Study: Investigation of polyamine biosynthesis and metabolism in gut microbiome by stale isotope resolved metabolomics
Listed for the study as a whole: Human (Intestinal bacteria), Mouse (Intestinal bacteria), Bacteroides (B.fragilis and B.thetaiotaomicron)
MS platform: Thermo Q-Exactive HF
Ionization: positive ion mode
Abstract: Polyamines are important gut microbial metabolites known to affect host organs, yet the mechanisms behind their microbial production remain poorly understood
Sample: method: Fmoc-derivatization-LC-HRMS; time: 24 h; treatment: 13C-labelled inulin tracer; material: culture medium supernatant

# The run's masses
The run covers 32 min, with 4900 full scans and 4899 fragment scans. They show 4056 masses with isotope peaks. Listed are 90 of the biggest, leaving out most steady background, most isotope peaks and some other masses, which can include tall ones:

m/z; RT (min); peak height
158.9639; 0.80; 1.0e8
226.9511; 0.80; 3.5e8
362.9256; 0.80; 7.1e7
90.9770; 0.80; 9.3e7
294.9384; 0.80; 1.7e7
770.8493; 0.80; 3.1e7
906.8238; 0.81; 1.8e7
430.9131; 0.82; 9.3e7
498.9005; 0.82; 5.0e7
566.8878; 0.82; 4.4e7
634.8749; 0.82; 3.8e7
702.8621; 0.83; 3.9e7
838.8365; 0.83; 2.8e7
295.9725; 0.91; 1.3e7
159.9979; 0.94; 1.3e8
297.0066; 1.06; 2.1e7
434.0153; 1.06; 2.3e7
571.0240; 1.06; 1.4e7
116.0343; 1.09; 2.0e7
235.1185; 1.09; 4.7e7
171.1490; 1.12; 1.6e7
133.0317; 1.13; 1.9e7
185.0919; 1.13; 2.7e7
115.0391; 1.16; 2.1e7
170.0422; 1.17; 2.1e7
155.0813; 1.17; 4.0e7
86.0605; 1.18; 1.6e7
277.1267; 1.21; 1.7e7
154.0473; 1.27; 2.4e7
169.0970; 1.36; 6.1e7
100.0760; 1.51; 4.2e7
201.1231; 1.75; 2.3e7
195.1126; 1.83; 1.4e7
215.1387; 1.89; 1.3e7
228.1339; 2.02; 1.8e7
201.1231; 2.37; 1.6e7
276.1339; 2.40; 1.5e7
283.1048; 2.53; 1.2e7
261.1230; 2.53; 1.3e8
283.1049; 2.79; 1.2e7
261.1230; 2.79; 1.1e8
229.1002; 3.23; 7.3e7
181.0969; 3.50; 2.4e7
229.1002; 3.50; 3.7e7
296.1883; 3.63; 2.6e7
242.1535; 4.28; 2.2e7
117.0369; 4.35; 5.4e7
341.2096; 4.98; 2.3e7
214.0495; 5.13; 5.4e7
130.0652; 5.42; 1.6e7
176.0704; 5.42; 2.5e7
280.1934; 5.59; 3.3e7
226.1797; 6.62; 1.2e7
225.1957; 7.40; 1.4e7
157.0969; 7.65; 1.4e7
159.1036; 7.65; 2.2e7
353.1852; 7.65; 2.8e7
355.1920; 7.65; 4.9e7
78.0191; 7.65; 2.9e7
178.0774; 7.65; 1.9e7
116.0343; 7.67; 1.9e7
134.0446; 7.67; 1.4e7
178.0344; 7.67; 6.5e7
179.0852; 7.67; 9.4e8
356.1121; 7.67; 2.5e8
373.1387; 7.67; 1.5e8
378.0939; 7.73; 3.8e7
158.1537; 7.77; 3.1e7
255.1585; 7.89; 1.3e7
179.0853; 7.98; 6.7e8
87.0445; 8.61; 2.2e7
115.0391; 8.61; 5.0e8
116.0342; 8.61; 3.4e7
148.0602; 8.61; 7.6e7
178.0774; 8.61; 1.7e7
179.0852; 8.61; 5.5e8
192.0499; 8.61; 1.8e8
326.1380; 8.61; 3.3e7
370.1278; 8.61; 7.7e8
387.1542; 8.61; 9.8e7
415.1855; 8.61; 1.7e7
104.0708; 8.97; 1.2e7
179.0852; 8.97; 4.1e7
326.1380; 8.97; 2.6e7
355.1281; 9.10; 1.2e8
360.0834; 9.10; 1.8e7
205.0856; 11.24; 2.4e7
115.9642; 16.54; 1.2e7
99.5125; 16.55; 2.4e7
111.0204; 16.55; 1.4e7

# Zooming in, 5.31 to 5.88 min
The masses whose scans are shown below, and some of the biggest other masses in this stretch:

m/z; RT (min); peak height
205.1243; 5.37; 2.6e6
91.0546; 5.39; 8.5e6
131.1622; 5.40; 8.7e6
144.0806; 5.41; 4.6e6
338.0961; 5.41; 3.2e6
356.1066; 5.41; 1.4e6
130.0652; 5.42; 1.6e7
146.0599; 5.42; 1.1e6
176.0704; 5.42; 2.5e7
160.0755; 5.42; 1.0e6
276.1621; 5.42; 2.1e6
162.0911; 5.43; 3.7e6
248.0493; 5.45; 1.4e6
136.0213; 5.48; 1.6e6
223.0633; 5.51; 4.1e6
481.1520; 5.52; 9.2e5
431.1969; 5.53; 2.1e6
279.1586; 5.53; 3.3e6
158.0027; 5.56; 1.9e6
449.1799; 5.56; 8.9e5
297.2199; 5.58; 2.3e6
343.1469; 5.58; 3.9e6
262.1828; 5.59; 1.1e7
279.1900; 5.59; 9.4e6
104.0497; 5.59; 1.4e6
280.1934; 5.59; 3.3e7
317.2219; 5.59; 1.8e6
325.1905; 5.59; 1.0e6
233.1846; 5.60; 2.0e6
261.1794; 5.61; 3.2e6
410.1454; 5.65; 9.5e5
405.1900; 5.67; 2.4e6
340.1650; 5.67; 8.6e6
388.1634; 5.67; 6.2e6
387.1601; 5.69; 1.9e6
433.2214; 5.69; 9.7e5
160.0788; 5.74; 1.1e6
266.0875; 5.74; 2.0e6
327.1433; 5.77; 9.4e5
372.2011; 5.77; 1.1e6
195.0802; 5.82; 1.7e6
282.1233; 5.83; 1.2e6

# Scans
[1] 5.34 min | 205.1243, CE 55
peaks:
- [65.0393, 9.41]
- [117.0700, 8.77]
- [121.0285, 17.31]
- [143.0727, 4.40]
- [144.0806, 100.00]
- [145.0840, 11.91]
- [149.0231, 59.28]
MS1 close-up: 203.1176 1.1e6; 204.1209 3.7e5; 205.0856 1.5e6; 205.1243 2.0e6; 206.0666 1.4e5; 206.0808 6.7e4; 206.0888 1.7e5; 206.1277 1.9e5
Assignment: Small ions: 117.0700 C9H9+. No confident formula. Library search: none.

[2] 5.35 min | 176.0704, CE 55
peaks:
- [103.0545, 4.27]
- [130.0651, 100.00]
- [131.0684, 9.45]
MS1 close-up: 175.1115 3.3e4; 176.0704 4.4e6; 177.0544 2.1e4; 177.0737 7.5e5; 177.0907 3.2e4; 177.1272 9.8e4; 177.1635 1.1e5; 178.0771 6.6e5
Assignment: Likely Indole-3-acetic acid, O=C(O)Cc1c[nH]c2ccccc12 (C10H9NO2, [M+H]+).
Structure candidates for C10H9NO2 [M+H]+, most likely first: Indole-3-acetic acid, O=C(O)Cc1c[nH]c2ccccc12, p=71%; something else, p=29%
Annotated peaks: 103.0545 = C8H7+; 130.0651 = C9H8N+ indolylmethyl (quinolinium)

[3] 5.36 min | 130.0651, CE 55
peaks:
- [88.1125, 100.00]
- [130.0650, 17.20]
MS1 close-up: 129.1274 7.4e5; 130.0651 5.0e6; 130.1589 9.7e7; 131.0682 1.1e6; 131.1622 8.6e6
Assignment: Comes out with scan 2, whose fragments include this mass, so it may be a piece broken off in the ion source. Going by this scan only: Composition C9H8N+; not identified further. May be an in-source fragment. Much of the strong signal is not assigned to this ion. The spectrum may be mixed.

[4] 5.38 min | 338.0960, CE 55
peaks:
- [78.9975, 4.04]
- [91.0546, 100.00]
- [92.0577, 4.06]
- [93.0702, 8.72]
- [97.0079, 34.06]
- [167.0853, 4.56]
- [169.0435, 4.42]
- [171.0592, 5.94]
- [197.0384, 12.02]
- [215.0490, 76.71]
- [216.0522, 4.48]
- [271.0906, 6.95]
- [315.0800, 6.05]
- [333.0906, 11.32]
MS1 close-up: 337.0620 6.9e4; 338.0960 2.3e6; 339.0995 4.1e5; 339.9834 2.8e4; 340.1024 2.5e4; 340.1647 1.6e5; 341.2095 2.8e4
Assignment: Small ions: 93.0702 C7H9+, 91.0546 C7H7+. Often a marker: 91.0546 (benzyl or tropylium); isomers are possible. No confident formula. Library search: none.

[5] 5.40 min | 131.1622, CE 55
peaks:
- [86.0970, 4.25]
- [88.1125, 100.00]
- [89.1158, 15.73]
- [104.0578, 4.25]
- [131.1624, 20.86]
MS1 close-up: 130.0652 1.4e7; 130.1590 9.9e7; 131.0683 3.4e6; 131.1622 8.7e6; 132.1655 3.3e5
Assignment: Composition C8H20N+; not identified further. The selected precursor is its M+1 isotope peak.

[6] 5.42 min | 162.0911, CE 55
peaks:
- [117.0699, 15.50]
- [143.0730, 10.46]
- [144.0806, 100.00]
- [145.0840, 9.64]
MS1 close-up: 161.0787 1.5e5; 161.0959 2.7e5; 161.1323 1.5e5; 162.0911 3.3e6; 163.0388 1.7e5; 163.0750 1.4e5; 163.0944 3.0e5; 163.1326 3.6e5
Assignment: Likely formula C10H11NO ([M+H]+, ion C10H12NO+). Likely class: Indoles and derivatives.
Structure candidates for C10H11NO [M+H]+, most likely first: Indole-3-ethanol, OCCc1c[nH]c2ccccc12, p=32%; 2-(2H-isoindol-5-yl)ethanol, OCCc1ccc2c[nH]cc2c1, p=3%; something else, p=65%
Annotated peaks: 117.0699 = C9H9+; 143.0730 = C10H9N+•; 144.0806 = C10H10N+

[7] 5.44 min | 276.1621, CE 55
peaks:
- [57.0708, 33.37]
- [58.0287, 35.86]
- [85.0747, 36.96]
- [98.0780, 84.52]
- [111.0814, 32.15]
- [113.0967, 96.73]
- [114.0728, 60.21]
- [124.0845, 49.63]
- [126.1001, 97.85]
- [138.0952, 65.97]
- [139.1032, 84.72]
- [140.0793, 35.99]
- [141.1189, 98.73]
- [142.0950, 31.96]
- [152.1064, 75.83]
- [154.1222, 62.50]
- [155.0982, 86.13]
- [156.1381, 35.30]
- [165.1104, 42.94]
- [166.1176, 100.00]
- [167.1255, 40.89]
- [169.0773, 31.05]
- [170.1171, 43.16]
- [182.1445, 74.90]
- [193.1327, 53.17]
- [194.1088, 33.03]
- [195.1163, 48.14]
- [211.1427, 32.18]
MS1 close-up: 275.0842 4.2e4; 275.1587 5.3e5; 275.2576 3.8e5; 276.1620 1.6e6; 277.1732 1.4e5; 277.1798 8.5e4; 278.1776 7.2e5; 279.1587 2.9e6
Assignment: Small ions: 156.1381 C9H18NO+, 58.0287 C2H4NO+. No confident formula. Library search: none.

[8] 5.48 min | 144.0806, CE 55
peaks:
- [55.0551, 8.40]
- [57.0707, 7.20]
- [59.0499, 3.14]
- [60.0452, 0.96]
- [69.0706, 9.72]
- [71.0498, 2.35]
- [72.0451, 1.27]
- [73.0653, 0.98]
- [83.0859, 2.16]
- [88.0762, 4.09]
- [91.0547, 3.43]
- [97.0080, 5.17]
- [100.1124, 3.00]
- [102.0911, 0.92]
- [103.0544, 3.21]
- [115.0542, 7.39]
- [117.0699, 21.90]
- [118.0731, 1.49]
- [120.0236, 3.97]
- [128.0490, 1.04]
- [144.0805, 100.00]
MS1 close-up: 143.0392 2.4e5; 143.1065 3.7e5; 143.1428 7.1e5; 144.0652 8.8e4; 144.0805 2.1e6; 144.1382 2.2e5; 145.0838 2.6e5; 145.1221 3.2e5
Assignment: Comes out with scan 6, which has this ion among its fragments, so it may be a piece broken off in the ion source. Without that clue: Composition C10H10N+; not identified further.
Annotated peaks: 55.0551 = C4H7+; 91.0547 = C7H7+; 103.0544 = C8H7+; 115.0542 = C9H7+; 117.0699 = C9H9+; 128.0490 = C9H6N+; 144.0805 = C10H10N+ precursor

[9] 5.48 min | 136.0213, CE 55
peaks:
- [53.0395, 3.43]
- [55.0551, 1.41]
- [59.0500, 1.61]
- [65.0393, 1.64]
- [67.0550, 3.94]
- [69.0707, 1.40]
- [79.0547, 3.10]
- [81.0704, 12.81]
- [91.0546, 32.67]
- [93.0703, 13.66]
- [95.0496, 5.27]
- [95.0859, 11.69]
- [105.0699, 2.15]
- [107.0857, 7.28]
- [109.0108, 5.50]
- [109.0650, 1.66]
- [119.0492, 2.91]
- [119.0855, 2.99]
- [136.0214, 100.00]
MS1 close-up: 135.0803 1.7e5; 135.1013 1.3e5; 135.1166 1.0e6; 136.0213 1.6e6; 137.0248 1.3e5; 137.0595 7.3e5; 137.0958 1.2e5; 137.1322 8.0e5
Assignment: Tentative composition C7H6NS+.

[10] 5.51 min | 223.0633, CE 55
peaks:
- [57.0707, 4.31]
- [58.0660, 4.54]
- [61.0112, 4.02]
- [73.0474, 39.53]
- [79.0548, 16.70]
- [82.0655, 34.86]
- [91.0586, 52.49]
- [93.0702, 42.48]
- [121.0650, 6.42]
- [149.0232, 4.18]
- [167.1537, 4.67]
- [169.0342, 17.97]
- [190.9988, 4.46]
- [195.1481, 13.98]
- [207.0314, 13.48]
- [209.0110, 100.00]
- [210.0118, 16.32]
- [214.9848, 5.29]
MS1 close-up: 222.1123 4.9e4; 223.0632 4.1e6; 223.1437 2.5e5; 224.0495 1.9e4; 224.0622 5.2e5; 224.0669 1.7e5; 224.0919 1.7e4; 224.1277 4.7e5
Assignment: Small ions: 121.0650 C8H9O+, 93.0702 C7H9+, 82.0655 C5H8N+, 79.0548 C6H7+. No confident formula. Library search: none.

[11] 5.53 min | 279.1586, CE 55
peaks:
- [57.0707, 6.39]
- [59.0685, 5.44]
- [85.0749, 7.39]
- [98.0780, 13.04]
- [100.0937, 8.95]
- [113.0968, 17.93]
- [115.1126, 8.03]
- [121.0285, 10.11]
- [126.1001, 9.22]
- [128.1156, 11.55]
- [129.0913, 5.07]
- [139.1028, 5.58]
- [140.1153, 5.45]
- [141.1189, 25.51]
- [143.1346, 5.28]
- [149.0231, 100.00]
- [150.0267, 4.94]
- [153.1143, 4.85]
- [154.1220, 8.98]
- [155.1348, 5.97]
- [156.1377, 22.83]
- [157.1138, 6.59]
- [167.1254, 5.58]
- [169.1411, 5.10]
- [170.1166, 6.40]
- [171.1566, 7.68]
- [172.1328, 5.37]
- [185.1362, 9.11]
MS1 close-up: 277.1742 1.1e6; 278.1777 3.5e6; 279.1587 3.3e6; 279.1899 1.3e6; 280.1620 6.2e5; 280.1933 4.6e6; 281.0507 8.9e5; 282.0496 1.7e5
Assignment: Likely formula C16H22O4 ([M+H]+, ion C16H23O4+). Likely class: Benzene and substituted derivatives.
Structure candidates for C16H22O4 [M+H]+, most likely first: Octyl hydrogen phthalate, CCCCCCCCOC(=O)c1ccccc1C(=O)O, p=46%; Dibutyl phthalate, CCCCOC(=O)c1ccccc1C(=O)OCCCC, p=8%; Diisobutyl phthalate, CC(C)COC(=O)c1ccccc1C(=O)OCC(C)C, p=4%; something else, p=42%
Annotated peaks: 57.0707 = C4H9+; 113.0968 = C7H13O+; 115.1126 = C7H15O+; 121.0285 = C7H5O2+; 129.0913 = C7H13O2+; 149.0231 = C8H5O3+

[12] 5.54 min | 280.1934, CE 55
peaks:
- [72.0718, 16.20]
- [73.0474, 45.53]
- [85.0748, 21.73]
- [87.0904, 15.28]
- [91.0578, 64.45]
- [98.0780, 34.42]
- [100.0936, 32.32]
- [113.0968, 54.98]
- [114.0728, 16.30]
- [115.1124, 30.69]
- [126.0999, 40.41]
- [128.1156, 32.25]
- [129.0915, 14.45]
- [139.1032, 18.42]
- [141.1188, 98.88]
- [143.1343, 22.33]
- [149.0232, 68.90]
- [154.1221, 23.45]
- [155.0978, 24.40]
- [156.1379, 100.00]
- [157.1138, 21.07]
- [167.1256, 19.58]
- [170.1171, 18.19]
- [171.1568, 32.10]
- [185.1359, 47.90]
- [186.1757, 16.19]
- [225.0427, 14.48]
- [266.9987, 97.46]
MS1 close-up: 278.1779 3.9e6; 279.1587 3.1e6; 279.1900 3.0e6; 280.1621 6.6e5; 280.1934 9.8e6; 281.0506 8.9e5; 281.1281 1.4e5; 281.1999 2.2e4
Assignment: No confident formula. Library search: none.

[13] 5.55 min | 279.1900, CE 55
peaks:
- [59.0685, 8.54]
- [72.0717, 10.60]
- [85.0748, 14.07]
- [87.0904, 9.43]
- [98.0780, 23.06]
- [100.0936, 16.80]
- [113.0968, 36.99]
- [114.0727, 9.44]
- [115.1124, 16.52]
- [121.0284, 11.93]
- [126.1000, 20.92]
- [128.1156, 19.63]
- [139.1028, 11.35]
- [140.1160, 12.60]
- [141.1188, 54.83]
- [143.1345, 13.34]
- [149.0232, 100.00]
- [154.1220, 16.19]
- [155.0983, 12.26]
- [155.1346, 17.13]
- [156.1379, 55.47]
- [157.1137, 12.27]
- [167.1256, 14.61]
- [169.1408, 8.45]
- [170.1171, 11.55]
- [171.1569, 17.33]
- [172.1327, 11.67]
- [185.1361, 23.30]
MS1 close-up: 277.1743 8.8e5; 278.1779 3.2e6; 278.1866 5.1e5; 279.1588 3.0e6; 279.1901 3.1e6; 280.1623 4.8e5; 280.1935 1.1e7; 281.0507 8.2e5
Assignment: No confident formula. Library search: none.

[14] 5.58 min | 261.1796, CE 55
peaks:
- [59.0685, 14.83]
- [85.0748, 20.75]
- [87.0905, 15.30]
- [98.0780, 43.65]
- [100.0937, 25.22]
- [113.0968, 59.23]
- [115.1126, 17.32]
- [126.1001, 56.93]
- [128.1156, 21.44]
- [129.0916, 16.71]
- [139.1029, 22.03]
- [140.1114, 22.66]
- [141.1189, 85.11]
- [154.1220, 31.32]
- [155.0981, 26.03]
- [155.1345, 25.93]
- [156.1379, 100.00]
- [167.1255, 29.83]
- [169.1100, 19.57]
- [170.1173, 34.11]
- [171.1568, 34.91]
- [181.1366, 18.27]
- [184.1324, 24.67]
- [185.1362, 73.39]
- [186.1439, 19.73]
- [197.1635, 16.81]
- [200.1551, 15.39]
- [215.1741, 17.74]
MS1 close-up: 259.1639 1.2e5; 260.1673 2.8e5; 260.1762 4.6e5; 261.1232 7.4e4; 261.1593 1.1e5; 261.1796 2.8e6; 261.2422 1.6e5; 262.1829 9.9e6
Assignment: Mass differences fit CH2O2 to 215.1741, CH2O2 + H2O to 197.1635, C3H9NO2 to 170.1173. Small ions: 170.1173 C9H16NO2+, 129.0916 C7H13O2+. No confident formula. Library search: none.

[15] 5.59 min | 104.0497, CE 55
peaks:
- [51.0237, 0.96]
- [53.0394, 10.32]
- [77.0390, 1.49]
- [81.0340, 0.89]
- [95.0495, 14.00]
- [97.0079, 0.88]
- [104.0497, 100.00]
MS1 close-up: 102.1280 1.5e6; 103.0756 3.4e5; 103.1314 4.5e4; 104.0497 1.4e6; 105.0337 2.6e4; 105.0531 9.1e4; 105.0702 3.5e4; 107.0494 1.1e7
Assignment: Tentative composition C7H6N+. This spectrum alone may not be enough to confirm it.

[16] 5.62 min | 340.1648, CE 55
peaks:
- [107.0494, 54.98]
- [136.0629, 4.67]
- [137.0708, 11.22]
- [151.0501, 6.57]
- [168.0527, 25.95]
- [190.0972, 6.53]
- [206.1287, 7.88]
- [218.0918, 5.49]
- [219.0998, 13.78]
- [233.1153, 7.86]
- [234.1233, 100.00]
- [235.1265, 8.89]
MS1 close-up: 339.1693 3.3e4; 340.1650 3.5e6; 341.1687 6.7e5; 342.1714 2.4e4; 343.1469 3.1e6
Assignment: Likely formula C19H21N3O3 ([M+H]+, ion C19H22N3O3+).
Annotated peaks: 107.0494 = C7H7O+; 137.0708 = C7H9N2O+; 151.0501 = C7H7N2O2+; 168.0527 = C7H8N2O3+•; 190.0972 = C10H12N3O+; 206.1287 = C11H16N3O+; 218.0918 = C11H12N3O2+; 219.0998 = C11H13N3O2+•; 234.1233 = C12H16N3O2+

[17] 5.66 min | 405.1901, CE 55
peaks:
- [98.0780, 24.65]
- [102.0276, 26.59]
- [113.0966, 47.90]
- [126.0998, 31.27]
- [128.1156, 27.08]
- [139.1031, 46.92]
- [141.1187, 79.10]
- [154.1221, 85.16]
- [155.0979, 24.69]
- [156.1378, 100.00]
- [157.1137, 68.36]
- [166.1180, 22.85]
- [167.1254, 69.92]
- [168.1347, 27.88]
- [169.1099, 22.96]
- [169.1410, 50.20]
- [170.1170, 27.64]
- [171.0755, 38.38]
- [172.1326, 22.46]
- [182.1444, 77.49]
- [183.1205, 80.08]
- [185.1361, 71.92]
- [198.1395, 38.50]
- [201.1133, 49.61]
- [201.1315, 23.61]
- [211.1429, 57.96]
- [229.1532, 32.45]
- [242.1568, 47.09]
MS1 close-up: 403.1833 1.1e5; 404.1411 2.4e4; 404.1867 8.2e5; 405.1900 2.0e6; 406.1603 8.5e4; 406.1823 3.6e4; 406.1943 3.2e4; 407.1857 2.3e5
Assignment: Small ions: 113.0966 C7H13O+. No confident formula. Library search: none.

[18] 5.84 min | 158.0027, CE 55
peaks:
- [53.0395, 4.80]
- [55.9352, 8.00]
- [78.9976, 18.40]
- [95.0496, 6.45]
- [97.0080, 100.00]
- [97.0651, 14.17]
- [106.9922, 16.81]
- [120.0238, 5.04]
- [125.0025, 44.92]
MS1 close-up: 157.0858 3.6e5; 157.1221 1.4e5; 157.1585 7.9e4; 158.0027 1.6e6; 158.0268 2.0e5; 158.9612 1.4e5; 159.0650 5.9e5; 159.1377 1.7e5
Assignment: No confident formula. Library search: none.

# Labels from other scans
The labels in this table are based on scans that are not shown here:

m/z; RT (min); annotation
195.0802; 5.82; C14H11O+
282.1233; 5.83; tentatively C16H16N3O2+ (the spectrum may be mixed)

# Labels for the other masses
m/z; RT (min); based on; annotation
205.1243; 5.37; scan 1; not assigned
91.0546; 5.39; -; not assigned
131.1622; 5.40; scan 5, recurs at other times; perhaps an isotope peak of C8H20N+ (perhaps background, or a peak's tail)
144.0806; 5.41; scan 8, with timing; C10H10N+, probably an in-source fragment of the molecule that gives 162.0911 (C10H11NO)
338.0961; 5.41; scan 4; not assigned
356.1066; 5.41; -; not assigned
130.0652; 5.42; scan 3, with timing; C9H8N+, probably an in-source fragment of the molecule that gives 176.0704 (likely Indole-3-acetic acid)
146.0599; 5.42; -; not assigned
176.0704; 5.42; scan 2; likely Indole-3-acetic acid, C10H9NO2 [M+H]+
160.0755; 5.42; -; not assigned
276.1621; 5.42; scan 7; not assigned
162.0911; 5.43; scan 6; probably C10H11NO [M+H]+
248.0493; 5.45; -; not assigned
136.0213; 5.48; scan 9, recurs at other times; tentatively C7H6NS+ (perhaps background, or a peak's tail)
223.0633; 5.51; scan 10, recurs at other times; not assigned (perhaps background, or a peak's tail)
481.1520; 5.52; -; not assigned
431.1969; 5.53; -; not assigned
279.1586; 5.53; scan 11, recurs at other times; probably C16H22O4 [M+H]+ (perhaps background, or a peak's tail)
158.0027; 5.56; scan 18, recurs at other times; not assigned (perhaps background, or a peak's tail)
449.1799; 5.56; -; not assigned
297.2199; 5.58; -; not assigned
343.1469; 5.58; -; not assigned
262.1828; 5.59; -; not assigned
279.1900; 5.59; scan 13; not assigned
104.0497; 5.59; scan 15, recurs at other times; tentatively C7H6N+ (perhaps background, or a peak's tail)
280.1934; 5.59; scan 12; not assigned
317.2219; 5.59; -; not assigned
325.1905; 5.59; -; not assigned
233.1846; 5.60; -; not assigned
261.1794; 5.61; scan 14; not assigned
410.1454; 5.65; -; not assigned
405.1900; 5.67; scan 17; not assigned
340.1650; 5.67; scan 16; probably C19H21N3O3 [M+H]+
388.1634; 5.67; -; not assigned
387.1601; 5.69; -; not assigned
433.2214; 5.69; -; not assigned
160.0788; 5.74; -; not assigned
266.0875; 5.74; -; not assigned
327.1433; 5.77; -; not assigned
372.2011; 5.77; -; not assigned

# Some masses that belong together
- At 5.42 min, 2 masses probably come from one molecule, likely Indole-3-acetic acid (C10H9NO2): 176.0704 [M+H]+ and 130.0652 fragment.
- At 5.43 min, 2 masses probably come from one molecule, C10H11NO: 162.0911 [M+H]+ and 144.0806 fragment.